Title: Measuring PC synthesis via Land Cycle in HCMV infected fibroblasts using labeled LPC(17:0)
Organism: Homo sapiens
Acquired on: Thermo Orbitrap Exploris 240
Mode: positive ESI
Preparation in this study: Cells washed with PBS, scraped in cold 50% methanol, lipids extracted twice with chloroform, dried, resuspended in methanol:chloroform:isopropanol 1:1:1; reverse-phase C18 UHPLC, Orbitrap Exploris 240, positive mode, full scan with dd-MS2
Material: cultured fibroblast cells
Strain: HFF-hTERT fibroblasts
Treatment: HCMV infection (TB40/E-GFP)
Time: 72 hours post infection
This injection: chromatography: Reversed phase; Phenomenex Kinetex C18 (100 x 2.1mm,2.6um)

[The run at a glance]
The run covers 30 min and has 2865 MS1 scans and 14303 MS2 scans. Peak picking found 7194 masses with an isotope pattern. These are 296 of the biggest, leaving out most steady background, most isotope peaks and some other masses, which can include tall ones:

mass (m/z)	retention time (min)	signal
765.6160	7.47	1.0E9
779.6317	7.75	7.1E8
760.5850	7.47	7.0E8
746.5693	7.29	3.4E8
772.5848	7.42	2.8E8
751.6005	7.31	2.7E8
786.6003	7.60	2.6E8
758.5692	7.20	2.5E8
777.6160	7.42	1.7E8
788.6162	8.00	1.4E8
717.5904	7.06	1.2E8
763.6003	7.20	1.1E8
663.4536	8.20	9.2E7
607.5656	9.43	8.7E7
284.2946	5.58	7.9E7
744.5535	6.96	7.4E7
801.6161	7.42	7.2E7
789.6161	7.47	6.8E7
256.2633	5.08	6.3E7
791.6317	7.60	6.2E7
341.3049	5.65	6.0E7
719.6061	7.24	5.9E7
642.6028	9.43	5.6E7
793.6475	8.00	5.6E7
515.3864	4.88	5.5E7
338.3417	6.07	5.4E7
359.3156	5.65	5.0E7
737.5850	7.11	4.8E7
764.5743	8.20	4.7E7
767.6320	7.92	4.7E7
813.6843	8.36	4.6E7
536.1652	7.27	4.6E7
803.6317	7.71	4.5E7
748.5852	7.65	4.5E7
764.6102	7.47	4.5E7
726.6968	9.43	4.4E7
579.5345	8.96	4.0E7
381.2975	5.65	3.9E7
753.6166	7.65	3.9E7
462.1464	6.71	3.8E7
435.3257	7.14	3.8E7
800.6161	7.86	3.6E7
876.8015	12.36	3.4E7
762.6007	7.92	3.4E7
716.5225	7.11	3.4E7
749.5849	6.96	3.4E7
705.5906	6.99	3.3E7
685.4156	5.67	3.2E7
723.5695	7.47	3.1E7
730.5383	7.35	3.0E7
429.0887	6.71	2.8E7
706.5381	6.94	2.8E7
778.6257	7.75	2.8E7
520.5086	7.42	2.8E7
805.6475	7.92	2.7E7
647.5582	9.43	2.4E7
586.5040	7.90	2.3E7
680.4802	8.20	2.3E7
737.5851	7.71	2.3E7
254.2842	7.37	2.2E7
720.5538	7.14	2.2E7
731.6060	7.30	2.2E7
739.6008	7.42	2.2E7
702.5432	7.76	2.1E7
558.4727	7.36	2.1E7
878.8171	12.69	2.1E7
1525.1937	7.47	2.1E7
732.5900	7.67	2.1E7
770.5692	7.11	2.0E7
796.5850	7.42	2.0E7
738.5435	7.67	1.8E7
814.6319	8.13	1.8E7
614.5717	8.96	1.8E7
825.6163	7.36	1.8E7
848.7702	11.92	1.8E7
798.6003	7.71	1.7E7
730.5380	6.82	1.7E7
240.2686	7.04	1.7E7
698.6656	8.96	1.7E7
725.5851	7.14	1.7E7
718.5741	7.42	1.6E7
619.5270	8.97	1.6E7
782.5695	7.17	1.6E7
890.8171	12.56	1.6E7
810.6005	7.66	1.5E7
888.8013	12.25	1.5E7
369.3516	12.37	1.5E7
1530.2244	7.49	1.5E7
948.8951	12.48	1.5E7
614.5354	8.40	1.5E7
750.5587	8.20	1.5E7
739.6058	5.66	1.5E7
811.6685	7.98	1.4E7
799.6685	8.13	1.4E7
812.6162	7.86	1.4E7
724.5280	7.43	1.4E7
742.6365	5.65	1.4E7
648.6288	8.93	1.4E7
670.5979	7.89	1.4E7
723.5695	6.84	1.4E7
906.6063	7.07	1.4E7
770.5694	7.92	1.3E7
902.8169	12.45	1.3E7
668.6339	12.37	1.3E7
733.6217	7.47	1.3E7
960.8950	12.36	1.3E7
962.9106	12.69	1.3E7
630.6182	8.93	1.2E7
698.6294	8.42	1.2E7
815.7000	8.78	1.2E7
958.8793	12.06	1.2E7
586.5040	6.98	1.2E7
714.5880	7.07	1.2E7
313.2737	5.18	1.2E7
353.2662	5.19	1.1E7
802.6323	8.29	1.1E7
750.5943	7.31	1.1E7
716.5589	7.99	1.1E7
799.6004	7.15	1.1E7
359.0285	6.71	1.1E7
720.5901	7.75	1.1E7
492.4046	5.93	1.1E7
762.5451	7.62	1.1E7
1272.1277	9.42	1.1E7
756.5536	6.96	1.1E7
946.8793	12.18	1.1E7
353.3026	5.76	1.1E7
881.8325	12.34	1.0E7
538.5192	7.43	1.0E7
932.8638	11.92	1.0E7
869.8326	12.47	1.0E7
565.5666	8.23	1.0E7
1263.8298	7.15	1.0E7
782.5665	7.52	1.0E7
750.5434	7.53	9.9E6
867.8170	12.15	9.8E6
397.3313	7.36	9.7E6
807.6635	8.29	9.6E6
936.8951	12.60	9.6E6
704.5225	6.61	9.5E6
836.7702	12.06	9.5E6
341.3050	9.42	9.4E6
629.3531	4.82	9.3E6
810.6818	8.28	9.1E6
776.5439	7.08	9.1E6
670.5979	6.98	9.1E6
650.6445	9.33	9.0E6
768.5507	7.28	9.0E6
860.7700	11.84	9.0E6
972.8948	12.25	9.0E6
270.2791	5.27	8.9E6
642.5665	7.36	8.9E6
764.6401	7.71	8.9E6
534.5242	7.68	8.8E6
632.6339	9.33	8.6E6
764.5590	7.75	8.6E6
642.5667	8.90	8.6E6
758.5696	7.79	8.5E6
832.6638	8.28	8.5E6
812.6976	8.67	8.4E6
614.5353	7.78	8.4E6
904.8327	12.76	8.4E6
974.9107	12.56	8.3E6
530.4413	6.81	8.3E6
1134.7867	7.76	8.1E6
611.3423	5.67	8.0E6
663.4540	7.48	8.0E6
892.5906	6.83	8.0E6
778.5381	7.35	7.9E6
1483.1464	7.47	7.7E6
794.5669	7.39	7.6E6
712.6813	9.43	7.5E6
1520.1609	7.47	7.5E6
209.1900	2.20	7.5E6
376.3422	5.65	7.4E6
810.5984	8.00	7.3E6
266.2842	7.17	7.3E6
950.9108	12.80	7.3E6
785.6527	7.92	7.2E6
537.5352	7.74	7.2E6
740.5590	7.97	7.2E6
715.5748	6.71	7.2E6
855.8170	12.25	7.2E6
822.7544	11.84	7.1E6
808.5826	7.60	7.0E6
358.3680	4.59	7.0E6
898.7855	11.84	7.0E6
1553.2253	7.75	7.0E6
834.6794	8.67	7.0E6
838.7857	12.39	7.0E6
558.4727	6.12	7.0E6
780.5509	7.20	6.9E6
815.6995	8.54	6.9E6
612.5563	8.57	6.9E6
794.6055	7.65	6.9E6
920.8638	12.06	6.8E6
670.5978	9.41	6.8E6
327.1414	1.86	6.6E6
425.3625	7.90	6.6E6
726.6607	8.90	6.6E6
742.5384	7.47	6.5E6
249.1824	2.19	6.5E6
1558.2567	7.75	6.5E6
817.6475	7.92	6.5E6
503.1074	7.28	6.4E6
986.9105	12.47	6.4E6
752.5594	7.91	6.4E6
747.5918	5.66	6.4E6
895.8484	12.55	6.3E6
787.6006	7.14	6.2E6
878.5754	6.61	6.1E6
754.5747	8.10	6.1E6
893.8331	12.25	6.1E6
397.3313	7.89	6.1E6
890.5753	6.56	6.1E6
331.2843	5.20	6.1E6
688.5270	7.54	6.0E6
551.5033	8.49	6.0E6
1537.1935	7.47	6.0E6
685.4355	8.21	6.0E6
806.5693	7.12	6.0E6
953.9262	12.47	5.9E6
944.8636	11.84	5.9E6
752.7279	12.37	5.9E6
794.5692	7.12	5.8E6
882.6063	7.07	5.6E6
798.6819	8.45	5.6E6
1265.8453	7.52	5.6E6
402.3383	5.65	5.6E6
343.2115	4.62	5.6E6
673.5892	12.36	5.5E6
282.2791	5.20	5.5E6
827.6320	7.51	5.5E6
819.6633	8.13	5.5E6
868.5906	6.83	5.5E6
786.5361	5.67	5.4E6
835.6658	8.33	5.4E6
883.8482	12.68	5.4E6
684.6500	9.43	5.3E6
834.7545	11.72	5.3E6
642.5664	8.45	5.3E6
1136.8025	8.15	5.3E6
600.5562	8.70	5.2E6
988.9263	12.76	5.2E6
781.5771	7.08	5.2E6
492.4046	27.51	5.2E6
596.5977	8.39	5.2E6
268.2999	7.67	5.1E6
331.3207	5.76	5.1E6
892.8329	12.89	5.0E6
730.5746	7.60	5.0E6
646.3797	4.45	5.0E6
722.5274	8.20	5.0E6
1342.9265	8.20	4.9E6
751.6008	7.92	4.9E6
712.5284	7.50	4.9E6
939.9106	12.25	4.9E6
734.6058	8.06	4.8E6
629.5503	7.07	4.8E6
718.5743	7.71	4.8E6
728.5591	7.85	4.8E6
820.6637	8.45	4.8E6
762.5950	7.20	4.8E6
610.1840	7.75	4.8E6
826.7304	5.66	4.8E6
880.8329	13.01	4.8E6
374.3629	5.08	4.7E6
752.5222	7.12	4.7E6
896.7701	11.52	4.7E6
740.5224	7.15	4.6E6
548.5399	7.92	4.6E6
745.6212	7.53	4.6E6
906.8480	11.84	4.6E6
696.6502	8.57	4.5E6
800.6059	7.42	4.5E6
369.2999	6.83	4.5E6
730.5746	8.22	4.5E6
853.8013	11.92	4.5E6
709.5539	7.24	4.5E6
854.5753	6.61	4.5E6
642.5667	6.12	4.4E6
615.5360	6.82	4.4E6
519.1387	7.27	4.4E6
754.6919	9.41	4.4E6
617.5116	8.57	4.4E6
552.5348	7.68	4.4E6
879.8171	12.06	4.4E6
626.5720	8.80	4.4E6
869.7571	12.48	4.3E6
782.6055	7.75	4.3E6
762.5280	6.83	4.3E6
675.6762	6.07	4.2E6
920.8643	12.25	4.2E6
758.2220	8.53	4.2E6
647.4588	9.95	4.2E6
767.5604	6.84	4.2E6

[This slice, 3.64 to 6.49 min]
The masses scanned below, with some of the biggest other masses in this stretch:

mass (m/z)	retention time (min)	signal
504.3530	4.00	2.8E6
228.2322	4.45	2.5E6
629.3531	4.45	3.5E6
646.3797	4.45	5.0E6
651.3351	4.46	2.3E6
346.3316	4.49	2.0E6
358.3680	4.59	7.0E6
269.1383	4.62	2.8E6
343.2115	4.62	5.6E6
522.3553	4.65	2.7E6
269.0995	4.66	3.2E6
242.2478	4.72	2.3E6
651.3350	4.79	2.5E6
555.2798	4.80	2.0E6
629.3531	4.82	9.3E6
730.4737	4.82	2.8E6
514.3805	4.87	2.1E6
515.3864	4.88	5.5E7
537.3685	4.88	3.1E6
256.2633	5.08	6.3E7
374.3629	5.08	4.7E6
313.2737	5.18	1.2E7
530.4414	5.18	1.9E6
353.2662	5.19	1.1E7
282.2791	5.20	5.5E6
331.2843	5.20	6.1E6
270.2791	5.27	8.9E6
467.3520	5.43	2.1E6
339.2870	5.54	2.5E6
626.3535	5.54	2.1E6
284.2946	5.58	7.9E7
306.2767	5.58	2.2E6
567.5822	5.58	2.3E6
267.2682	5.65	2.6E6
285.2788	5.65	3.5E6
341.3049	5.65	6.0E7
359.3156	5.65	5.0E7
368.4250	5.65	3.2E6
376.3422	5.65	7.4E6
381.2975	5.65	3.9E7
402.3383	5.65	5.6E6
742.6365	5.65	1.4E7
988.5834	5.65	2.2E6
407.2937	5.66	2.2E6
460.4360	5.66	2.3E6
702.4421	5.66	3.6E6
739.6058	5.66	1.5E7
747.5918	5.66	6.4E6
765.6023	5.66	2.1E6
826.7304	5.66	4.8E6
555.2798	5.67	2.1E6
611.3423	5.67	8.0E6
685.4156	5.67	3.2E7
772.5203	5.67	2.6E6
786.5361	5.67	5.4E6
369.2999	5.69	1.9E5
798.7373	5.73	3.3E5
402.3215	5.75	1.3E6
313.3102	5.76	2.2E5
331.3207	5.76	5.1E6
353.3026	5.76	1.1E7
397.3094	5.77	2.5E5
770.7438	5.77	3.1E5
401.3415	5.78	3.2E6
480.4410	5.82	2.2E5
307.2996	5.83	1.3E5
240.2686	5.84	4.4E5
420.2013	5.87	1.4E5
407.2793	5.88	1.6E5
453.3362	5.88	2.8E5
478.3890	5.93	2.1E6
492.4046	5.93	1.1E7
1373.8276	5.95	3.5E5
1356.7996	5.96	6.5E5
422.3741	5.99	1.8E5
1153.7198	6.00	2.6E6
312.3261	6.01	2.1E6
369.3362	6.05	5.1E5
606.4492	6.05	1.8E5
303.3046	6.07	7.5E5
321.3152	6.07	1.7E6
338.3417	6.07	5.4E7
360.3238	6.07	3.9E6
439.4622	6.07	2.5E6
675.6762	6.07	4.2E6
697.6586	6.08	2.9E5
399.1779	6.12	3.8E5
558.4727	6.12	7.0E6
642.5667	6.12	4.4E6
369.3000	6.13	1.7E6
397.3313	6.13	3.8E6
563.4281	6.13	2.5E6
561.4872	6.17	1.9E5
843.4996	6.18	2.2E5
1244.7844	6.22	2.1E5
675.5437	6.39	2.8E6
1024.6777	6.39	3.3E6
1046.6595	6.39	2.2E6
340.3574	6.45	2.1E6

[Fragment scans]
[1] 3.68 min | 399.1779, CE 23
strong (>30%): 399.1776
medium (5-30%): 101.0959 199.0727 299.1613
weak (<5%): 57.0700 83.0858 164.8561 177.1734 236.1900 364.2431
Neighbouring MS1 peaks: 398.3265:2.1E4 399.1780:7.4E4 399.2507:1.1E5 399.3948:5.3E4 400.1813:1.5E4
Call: Best ion formula, uncertain: C21H28NaO6+. This scan alone may not settle the call. Estimated probability 0.70. The spectrum may be mixed.
Annotated peaks:
- 399.1776 precursor
- 299.1613 C17H24NaO3+
- 199.0727 C11H12NaO2+
- 101.0959 C6H13O+
- 83.0858 C6H11+
- 57.0700 C4H9+

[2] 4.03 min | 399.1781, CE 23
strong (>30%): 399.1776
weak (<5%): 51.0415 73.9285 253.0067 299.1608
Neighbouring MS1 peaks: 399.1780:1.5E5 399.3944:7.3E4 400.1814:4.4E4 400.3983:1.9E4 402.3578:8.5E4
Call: Best ion formula, uncertain: C21H28NaO6+. This scan alone may not settle the call.

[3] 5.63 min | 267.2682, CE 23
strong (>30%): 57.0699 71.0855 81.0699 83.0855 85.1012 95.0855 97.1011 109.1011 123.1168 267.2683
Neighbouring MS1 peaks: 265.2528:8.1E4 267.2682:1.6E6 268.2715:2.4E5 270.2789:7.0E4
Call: Composition C18H35O+; not identified further. Estimated probability 1.00.
Annotated peaks:
- 267.2683 precursor
- 123.1168 C9H15+
- 109.1011 C8H13+
- 97.1011 C7H13+
- 95.0855 C7H11+
- 85.1012 C6H13+
- 83.0855 C6H11+
- 81.0699 C6H9+
- 71.0855 C5H11+
- 57.0699 C4H9+

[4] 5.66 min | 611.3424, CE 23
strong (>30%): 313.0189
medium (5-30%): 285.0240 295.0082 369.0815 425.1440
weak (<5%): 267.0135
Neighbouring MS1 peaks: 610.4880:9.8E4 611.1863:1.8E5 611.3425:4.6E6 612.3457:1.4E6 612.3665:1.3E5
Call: Level 4: C32H51O11+.
Annotated peaks:
- 425.1440 C20H25O10+
- 369.0815 C16H17O10+
- 313.0189 C12H9O10+
- 295.0082 C12H7O9+
- 285.0240 C11H9O9+
- 267.0135 C11H7O8+

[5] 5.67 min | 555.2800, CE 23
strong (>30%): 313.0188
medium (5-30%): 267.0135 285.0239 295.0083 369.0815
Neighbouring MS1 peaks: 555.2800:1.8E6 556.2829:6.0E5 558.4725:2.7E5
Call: Best ion formula, uncertain: C28H43O11+. Estimated probability 0.50.
Annotated peaks:
- 369.0815 C16H17O10+
- 313.0188 C12H9O10+
- 295.0083 C12H7O9+
- 285.0239 C11H9O9+
- 267.0135 C11H7O8+

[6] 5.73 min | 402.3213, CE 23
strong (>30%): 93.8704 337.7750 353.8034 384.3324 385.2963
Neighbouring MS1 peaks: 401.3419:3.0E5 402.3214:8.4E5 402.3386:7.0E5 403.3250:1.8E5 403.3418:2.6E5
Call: Best ion formula, uncertain: C22H44NO5+.

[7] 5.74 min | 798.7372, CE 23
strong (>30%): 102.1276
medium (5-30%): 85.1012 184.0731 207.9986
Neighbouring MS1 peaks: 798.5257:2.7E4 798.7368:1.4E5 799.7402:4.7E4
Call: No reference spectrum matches. No formula scored well.

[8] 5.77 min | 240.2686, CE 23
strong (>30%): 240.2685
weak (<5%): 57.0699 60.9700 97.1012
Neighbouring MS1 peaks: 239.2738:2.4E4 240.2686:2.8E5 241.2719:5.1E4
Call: Composition C16H34N+; not identified further. Estimated probability 0.97.
Annotated peaks:
- 240.2685 precursor
- 97.1012 C7H13+
- 57.0699 C4H9+

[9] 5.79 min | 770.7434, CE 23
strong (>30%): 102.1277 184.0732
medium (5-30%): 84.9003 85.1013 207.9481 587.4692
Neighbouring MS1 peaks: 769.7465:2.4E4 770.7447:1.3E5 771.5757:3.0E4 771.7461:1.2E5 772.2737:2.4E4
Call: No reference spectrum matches. No formula scored well.

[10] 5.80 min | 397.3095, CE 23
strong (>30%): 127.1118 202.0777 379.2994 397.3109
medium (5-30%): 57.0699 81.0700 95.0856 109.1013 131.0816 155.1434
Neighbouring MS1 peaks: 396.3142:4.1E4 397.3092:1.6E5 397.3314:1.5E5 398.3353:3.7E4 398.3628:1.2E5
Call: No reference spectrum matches. Candidate ion formulas, none certain: C27H41O2+, score 0.93. Assuming C27H41O2+: assigned ions: 379.2994 C27H39O+, 155.1434 C10H19O+, 127.1118 C8H15O+, 109.1013 C8H13+, 95.0856 C7H11+, 81.0700 C6H9+, 57.0699 C4H9+. Neutral losses: H2O to 379.2994. The spectrum may be mixed.

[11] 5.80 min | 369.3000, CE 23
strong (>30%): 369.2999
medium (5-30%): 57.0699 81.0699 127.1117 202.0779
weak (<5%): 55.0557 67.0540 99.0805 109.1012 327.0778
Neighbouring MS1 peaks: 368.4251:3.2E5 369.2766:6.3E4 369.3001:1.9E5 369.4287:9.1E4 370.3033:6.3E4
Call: Composition C22H41O4+; not identified further. Estimated probability 1.00. Class: Fatty Acyls. May be an in-source fragment.
Annotated peaks:
- 369.2999 precursor
- 127.1117 C8H15O+
- 109.1012 C8H13+
- 99.0805 C6H11O+
- 81.0699 C6H9+
- 67.0540 C5H7+
- 57.0699 C4H9+

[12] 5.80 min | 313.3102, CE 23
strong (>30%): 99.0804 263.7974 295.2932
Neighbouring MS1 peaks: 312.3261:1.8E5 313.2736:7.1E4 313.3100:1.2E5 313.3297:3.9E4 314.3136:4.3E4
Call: Best ion formula, uncertain: C20H41O2+. The spectrum may be mixed.

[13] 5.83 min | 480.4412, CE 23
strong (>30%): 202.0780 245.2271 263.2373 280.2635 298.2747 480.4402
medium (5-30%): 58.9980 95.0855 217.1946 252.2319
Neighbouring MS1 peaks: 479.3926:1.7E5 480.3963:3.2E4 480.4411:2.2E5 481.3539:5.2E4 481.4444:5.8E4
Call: Composition C30H58NO3+; not identified further. Estimated probability 0.94.
Annotated peaks:
- 480.4402 precursor
- 298.2747 C18H36NO2+
- 280.2635 C18H34NO+
- 263.2373 C18H31O+
- 252.2319 C16H30NO+
- 245.2271 C18H29+
- 217.1946 C16H25+
- 95.0855 C7H11+

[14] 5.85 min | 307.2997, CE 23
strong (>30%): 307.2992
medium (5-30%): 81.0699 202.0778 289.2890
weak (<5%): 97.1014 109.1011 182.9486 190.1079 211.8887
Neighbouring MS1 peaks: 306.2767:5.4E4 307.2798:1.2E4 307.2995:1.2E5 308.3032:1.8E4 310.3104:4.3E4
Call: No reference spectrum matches. No formula scored well. Neutral losses: H2O to 289.2890.

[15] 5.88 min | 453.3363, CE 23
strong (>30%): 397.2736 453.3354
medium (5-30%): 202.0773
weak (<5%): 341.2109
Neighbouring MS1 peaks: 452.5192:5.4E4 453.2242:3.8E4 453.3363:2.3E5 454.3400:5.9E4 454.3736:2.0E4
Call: Composition C30H45O3+; not identified further. Estimated probability 0.99.
Annotated peaks:
- 453.3354 precursor
- 397.2736 C26H37O3+ (loss of C4H8)
- 341.2109 C22H29O3+

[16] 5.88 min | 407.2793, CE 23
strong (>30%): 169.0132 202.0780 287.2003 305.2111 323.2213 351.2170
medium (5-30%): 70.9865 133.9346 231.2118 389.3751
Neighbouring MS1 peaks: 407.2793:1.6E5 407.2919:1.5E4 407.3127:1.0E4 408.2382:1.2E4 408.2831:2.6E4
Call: Best ion formula, uncertain: C24H39O5+. Estimated probability 0.73.
Annotated peaks:
- 351.2170 C20H31O5+ (loss of C4H8)
- 323.2213 C19H31O4+ (loss of C5H8O)
- 305.2111 C19H29O3+
- 287.2003 C19H27O2+
- 169.0132 C7H5O5+

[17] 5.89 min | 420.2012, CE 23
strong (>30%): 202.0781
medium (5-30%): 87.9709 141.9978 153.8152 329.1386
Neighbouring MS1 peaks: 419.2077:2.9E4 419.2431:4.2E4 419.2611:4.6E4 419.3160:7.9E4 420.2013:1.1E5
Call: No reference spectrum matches. Candidate ion formulas, none certain: C22H30NO7+, score 0.44. Neutral losses: C3H9NO2 to 329.1386.

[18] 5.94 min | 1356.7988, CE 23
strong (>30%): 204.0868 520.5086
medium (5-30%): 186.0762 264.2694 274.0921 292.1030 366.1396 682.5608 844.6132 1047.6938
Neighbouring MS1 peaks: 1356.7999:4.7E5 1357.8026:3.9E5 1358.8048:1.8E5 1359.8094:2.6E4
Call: C65H118N3O26+; most likely C65H117N3O26 as [M+H]+. No structure assigned. Estimated probability 0.99. Class: Sphingolipids.
Ranked candidates for C65H117N3O26 [M+H]+:
- GM2 d18:1/16:0, CCCCCCCCCCCCCC=CC(O)C(COC1OC(CO)C(OC2OC(CO)C(OC3OC(CO)C(O)C(O)C3NC(C)=O)C(OC3(C(=O)O)CC(O)C(NC(C)=O)C(C(O)C(O)CO)O3)C2O)C(O)C1O)NC(=O)CCCCCCCCCCCCCCC: 0.47
- GM2 d20:1/14:0, CCCCCCCCCCCCCCCC=CC(O)C(COC1OC(CO)C(OC2OC(CO)C(OC3OC(CO)C(O)C(O)C3NC(C)=O)C(OC3(C(=O)O)CC(O)C(NC(C)=O)C(C(O)C(O)CO)O3)C2O)C(O)C1O)NC(=O)CCCCCCCCCCCCC: 0.04
- CCCCCCCCCCCCCC=CC(O)C(COC1OC(CO)C(OC2OC(CO)C(OC3OC(COC4(C(=O)O)CC(O)C(NC(C)=O)C(C(O)C(O)CO)O4)C(O)C(O)C3NC(C)=O)C(O)C2O)C(O)C1O)NC(=O)CCCCCCCCCCCCCCC: 0.04
- something else: 0.45
Annotated peaks:
- 1047.6938 C54H99N2O17+
- 844.6132 C46H86NO12+
- 366.1396 C14H24NO10+
- 292.1030 C11H18NO8+
- 274.0921 C11H16NO7+
- 264.2694 C18H34N+
- 204.0868 C8H14NO5+
- 186.0762 C8H12NO4+

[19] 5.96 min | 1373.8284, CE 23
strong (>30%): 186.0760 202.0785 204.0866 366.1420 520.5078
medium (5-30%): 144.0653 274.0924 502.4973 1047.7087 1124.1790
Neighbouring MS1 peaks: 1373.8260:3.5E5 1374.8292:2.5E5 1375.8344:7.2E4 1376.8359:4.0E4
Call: Appears at about the same time as scan 18, and the two masses fit one molecule, C65H117N3O26, as [M+H]+ there and [M+NH4]+ here. So this ion is probably C65H121N4O26+.
Annotated peaks:
- 1047.7087 C55H101NO17+•
- 502.4973 C34H64NO+
- 366.1420 C17H22N2O7+•
- 274.0924 C11H16NO7+
- 204.0866 C8H14NO5+
- 202.0785 C16H10+•
- 186.0760 C8H12NO4+
- 144.0653 C6H10NO3+

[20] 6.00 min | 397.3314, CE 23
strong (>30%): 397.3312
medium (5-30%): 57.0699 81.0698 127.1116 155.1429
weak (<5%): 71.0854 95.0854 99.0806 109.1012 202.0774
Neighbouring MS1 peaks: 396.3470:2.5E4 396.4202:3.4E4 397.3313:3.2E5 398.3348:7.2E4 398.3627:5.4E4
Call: Composition C24H45O4+; not identified further. May be an in-source fragment. Estimated probability 0.99.
Annotated peaks:
- 397.3312 precursor
- 155.1429 C10H19O+
- 127.1116 C8H15O+
- 109.1012 C8H13+
- 99.0806 C6H11O+
- 95.0854 C7H11+
- 81.0698 C6H9+
- 71.0854 C5H11+
- 57.0699 C4H9+

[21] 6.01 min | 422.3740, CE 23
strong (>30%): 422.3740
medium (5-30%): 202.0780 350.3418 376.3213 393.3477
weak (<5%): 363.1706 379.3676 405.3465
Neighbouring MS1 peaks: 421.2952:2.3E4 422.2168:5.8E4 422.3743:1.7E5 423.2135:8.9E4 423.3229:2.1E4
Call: Best ion formula, uncertain: C25H48N3O2+. Estimated probability 0.77.
Annotated peaks:
- 422.3740 precursor
- 405.3465 C25H45N2O2+ (loss of NH3)
- 393.3477 C24H45N2O2+ (loss of CH3N)
- 379.3676 C24H47N2O+ (loss of HNCO)
- 376.3213 C24H42NO2+ (loss of CH6N2)
- 350.3418 C23H44NO+ (loss of C2H4N2O)

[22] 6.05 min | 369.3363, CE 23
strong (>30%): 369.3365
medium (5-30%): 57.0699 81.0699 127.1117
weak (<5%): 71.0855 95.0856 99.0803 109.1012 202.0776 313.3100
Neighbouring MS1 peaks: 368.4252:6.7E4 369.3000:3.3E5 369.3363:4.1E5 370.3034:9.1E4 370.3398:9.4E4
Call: Composition C23H45O3+; not identified further. Estimated probability 0.99.
Annotated peaks:
- 369.3365 precursor
- 313.3100 C20H41O2+ (loss of C3H4O)
- 127.1117 C8H15O+
- 109.1012 C8H13+
- 99.0803 C6H11O+
- 95.0856 C7H11+
- 81.0699 C6H9+
- 71.0855 C5H11+
- 57.0699 C4H9+

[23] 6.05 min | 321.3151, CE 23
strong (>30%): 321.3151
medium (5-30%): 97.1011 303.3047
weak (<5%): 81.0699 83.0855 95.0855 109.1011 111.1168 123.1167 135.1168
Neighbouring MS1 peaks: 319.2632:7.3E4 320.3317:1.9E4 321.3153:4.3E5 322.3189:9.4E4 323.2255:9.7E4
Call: Composition C22H41O+; not identified further. Estimated probability 1.00.
Annotated peaks:
- 321.3151 precursor
- 303.3047 C22H39+ (loss of H2O)
- 135.1168 C10H15+
- 123.1167 C9H15+
- 111.1168 C8H15+
- 109.1011 C8H13+
- 97.1011 C7H13+
- 95.0855 C7H11+
- 83.0855 C6H11+
- 81.0699 C6H9+

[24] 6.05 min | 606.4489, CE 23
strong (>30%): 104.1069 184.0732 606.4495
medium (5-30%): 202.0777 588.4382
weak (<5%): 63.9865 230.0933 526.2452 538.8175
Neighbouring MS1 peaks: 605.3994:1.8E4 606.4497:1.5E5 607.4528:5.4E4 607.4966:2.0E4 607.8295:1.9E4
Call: LPC 24:1, C32H64NO7P, [M+H]+; lysophosphatidylcholine by its class-specific fragments.
Annotated peaks:
- 606.4495 precursor
- 588.4382 C32H63NO6P+ (loss of H2O)
- 230.0933 C10H17NO3P+
- 184.0732 C5H15NO4P+
- 104.1069 C5H14NO+

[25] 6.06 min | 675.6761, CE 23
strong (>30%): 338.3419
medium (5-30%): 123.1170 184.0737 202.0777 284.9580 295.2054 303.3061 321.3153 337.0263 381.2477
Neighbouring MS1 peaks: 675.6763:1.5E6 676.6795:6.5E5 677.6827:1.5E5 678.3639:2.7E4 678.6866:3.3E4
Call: Composition C44H87N2O2+; not identified further. Estimated probability 0.98.
Annotated peaks:
- 338.3419 C22H44NO+
- 321.3153 C22H41O+
- 123.1170 C9H15+

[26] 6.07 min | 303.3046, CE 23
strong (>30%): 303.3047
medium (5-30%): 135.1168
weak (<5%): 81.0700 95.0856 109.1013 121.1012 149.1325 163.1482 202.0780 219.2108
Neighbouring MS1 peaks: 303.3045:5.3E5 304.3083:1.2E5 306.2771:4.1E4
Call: Elutes with scan 23, and together they fit one molecule, C22H40O, as [M+H]+ there and [M+H-H2O]+ here. The ion is then C22H39+.
Annotated peaks:
- 303.3047 precursor
- 219.2108 C16H27+ (loss of C6H12)
- 163.1482 C12H19+
- 149.1325 C11H17+
- 135.1168 C10H15+
- 121.1012 C9H13+
- 109.1013 C8H13+
- 95.0856 C7H11+
- 81.0700 C6H9+

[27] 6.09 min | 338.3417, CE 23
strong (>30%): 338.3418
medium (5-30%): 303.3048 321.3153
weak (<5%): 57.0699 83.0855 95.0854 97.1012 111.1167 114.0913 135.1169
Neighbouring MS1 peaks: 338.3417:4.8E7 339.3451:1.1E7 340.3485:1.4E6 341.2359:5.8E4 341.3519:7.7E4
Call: Comes out with scan 23, and the two masses fit one molecule, C22H40O, as [M+H]+ there and [M+NH4]+ here. That would make the ion C22H44NO+.
Annotated peaks:
- 338.3418 precursor
- 321.3153 C22H41O+ (loss of NH3)
- 303.3048 C22H39+ (loss of H2O + NH3)
- 135.1169 C10H15+
- 114.0913 C6H12NO+
- 111.1167 C8H15+
- 97.1012 C7H13+
- 95.0854 C7H11+
- 83.0855 C6H11+
- 57.0699 C4H9+

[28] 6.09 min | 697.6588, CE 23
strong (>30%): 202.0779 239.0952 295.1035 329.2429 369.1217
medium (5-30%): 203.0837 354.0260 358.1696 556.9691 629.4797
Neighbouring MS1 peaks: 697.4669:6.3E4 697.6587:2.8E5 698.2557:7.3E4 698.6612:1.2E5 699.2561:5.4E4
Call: Best ion formula, uncertain: C44H86N2NaO2+. Another ion of the same compound would help confirm this.

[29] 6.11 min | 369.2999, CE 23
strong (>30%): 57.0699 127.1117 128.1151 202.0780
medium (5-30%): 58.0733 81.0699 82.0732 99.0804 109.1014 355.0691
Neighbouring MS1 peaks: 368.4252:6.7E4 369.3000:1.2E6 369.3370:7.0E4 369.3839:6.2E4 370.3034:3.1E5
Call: Composition C22H41O4+; not identified further. Estimated probability 0.96. Class: Fatty Acyls.
Annotated peaks:
- 127.1117 C8H15O+
- 109.1014 C8H13+
- 99.0804 C6H11O+
- 81.0699 C6H9+
- 57.0699 C4H9+

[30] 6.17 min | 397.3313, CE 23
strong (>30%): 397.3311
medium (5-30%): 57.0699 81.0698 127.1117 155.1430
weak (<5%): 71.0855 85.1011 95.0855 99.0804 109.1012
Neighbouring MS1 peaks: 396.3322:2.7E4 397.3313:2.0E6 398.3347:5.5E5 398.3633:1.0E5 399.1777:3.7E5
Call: Composition C24H45O4+; not identified further. Estimated probability 0.99. Class: Fatty Acyls.
Annotated peaks:
- 397.3311 precursor
- 155.1430 C10H19O+
- 127.1117 C8H15O+
- 109.1012 C8H13+
- 99.0804 C6H11O+
- 95.0855 C7H11+
- 85.1011 C6H13+
- 81.0698 C6H9+
- 71.0855 C5H11+
- 57.0699 C4H9+

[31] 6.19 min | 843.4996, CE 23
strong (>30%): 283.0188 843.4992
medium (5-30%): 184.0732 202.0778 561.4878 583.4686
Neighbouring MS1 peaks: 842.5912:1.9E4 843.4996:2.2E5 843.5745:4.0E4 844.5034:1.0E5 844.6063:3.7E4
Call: C42H77NaO13P+; most likely C42H77O13P as [M+Na]+. No structure assigned. Estimated probability 0.91.
Annotated peaks:
- 843.4992 precursor
- 561.4878 C36H65O4+
- 283.0188 C6H13NaO9P+

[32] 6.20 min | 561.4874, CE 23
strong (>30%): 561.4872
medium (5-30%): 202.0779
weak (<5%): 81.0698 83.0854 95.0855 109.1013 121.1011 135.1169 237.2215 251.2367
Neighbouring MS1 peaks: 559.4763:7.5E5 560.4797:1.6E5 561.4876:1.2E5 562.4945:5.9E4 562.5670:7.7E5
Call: Elutes with scan 31, which has this ion among its fragments, so it may be a piece formed before the scan. From this scan alone: Composition C36H65O4+; not identified further. Estimated probability 0.91.
Annotated peaks:
- 561.4872 precursor
- 251.2367 C17H31O+
- 237.2215 C16H29O+
- 135.1169 C10H15+
- 121.1011 C9H13+
- 109.1013 C8H13+
- 95.0855 C7H11+
- 83.0854 C6H11+
- 81.0698 C6H9+

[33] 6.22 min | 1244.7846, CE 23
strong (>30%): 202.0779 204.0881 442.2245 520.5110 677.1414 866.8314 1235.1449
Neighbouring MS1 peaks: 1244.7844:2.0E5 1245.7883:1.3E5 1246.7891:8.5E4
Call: Composition C60H114N3O23+; not identified further. Another ion of the same compound would help confirm this. Estimated probability 0.96.
Annotated peaks:
- 442.2245 C28H30N2O3+•
- 202.0779 C16H10+•

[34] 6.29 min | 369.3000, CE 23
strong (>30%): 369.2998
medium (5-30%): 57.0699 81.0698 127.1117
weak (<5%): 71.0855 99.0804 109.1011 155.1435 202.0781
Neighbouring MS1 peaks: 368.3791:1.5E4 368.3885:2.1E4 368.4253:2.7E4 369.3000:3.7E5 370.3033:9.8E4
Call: Composition C22H41O4+; not identified further. May be an in-source fragment. Estimated probability 1.00.
Annotated peaks:
- 369.2998 precursor
- 155.1435 C10H19O+
- 127.1117 C8H15O+
- 109.1011 C8H13+
- 99.0804 C6H11O+
- 81.0698 C6H9+
- 71.0855 C5H11+
- 57.0699 C4H9+

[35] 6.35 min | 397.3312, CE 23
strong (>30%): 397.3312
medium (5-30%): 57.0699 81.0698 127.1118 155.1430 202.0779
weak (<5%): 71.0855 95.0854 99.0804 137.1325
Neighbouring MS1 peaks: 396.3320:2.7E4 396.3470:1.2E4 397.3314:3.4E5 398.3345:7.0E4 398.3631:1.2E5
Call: Composition C24H45O4+; not identified further. Estimated probability 0.99.
Annotated peaks:
- 397.3312 precursor
- 155.1430 C10H19O+
- 137.1325 C10H17+
- 127.1118 C8H15O+
- 99.0804 C6H11O+
- 95.0854 C7H11+
- 81.0698 C6H9+
- 71.0855 C5H11+
- 57.0699 C4H9+

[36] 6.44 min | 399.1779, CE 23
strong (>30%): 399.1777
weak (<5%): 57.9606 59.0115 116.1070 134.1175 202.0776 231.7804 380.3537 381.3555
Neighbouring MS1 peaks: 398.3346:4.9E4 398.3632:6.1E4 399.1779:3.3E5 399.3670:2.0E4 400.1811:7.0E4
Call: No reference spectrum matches. No formula scored well.

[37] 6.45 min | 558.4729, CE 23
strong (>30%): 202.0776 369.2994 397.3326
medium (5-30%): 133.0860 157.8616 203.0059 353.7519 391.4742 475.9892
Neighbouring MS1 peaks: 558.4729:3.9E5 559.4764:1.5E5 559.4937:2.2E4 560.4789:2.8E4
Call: Composition C32H64NO6+; not identified further.

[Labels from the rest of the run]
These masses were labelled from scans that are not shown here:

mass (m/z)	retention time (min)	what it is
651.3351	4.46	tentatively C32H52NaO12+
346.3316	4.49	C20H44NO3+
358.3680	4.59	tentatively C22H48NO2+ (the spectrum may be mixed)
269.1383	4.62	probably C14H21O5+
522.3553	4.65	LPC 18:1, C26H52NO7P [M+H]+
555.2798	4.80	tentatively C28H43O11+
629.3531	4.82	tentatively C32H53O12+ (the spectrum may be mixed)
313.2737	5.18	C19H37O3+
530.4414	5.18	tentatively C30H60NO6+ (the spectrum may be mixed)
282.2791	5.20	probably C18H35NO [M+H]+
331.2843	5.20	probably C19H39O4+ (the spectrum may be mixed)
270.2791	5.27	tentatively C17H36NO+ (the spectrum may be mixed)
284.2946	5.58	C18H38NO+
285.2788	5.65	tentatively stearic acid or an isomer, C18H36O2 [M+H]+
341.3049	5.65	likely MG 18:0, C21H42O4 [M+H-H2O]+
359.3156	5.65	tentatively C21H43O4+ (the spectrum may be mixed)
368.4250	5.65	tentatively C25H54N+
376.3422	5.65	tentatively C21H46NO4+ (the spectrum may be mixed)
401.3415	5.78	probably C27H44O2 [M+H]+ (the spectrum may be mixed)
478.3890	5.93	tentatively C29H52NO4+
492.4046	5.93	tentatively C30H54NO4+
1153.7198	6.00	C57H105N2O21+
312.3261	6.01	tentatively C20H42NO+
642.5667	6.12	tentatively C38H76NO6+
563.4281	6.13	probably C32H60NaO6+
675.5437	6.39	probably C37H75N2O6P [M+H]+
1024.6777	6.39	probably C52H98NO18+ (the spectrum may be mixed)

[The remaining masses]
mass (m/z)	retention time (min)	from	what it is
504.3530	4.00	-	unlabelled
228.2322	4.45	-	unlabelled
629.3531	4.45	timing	probably [M+H]+ of the molecule that gives 651.3351 (tentatively C32H52O12)
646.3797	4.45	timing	probably [M+NH4]+ of the molecule that gives 651.3351 (tentatively C32H52O12)
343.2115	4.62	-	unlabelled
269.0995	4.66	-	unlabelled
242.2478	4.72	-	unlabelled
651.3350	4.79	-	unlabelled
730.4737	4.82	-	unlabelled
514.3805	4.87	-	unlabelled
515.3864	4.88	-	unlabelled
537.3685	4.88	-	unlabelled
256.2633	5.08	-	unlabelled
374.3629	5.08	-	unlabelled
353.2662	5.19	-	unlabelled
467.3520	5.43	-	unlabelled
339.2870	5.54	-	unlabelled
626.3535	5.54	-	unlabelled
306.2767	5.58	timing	probably [M+Na]+ of the molecule that gives 284.2946 (C18H37NO)
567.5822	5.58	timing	probably [2M+H]+ of the molecule that gives 284.2946 (C18H37NO)
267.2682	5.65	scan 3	C18H35O+
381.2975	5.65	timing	probably [M+Na]+ of the molecule that gives 359.3156 (tentatively C21H42O4)
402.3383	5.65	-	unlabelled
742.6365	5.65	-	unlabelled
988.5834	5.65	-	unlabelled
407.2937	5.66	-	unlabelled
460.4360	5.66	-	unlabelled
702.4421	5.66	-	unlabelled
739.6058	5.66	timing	probably [2M+Na]+ of the molecule that gives 341.3049 (likely MG 18:0)
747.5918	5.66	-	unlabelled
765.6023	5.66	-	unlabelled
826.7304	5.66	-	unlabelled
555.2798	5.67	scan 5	tentatively C28H43O11+
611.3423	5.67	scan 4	C32H51O11+
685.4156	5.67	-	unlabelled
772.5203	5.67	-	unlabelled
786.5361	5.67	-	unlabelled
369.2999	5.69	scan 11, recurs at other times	C22H41O4+ (perhaps background, or a peak's tail)
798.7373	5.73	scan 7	unlabelled
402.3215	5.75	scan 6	tentatively C22H44NO5+
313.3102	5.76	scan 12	tentatively C20H41O2+ (the spectrum may be mixed)
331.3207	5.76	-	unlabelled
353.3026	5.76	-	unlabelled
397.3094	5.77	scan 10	unlabelled
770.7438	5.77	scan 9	unlabelled
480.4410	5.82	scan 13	C30H58NO3+
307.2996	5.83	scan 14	unlabelled
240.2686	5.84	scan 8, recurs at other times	C16H34N+ (perhaps background, or a peak's tail)
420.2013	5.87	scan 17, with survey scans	probably an isotope peak of 418.2043
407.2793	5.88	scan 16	tentatively C24H39O5+
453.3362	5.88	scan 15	C30H45O3+
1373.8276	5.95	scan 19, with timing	probably [M+NH4]+ of the molecule that gives 1356.7996 (C65H117N3O26)
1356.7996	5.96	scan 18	probably C65H117N3O26 [M+H]+
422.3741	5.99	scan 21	tentatively C25H48N3O2+
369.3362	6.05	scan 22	C23H45O3+
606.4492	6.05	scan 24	LPC 24:1, C32H64NO7P [M+H]+
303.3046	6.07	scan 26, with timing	C22H39+, probably an in-source fragment of the molecule that gives 338.3417 (C22H43NO)
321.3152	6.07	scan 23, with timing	probably [M+H-NH3]+ of the molecule that gives 338.3417 (C22H43NO)
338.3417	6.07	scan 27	C22H44NO+, which with 360.3238, 675.6762, 321.3152 and 303.3046 fits [M+H]+ of C22H43NO
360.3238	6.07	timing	probably [M+Na]+ of the molecule that gives 338.3417 (C22H43NO)
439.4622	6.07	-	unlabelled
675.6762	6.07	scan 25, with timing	probably [2M+H]+ of the molecule that gives 338.3417 (C22H43NO)
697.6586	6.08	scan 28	tentatively C44H86N2NaO2+
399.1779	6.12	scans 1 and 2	tentatively C21H28NaO6+ (the spectrum may be mixed)
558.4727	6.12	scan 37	probably C32H64NO6+
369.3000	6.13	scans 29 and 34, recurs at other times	C22H41O4+ (perhaps background, or a peak's tail)
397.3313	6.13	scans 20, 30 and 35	C24H45O4+
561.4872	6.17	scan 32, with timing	C36H65O4+, probably an in-source fragment of the molecule that gives 843.4996 (C42H77O13P)
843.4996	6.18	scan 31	probably C42H77O13P [M+Na]+
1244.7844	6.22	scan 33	probably C60H114N3O23+
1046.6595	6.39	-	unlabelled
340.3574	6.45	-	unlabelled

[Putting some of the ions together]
- At 4.46 min, 3 masses probably come from one molecule, C32H52O12: 651.3351 [M+Na]+, 629.3531 [M+H]+ and 646.3797 [M+NH4]+.
- At 5.58 min, 3 masses probably come from one molecule, C18H37NO: 284.2946 [M+H]+, 306.2767 [M+Na]+ and 567.5822 [2M+H]+.
- At 5.65 min, 2 masses probably come from one molecule, likely MG 18:0 (C21H42O4): 341.3049 [M+H-H2O]+ and 739.6058 [2M+Na]+.
- At 5.65 min, 2 masses probably come from one molecule, C21H42O4: 359.3156 [M+H]+ and 381.2975 [M+Na]+.
- At 5.96 min, 2 masses probably come from one molecule, C65H117N3O26: 1356.7996 [M+H]+ and 1373.8276 [M+NH4]+.
- At 6.07 min, 5 masses probably come from one molecule, C22H43NO: 338.3417 [M+H]+, 360.3238 [M+Na]+, 675.6762 [2M+H]+, 321.3152 [M+H-NH3]+ and 303.3046 fragment.
- At 6.18 min, 2 masses probably come from one molecule, C42H77O13P: 843.4996 [M+Na]+ and 561.4872 fragment.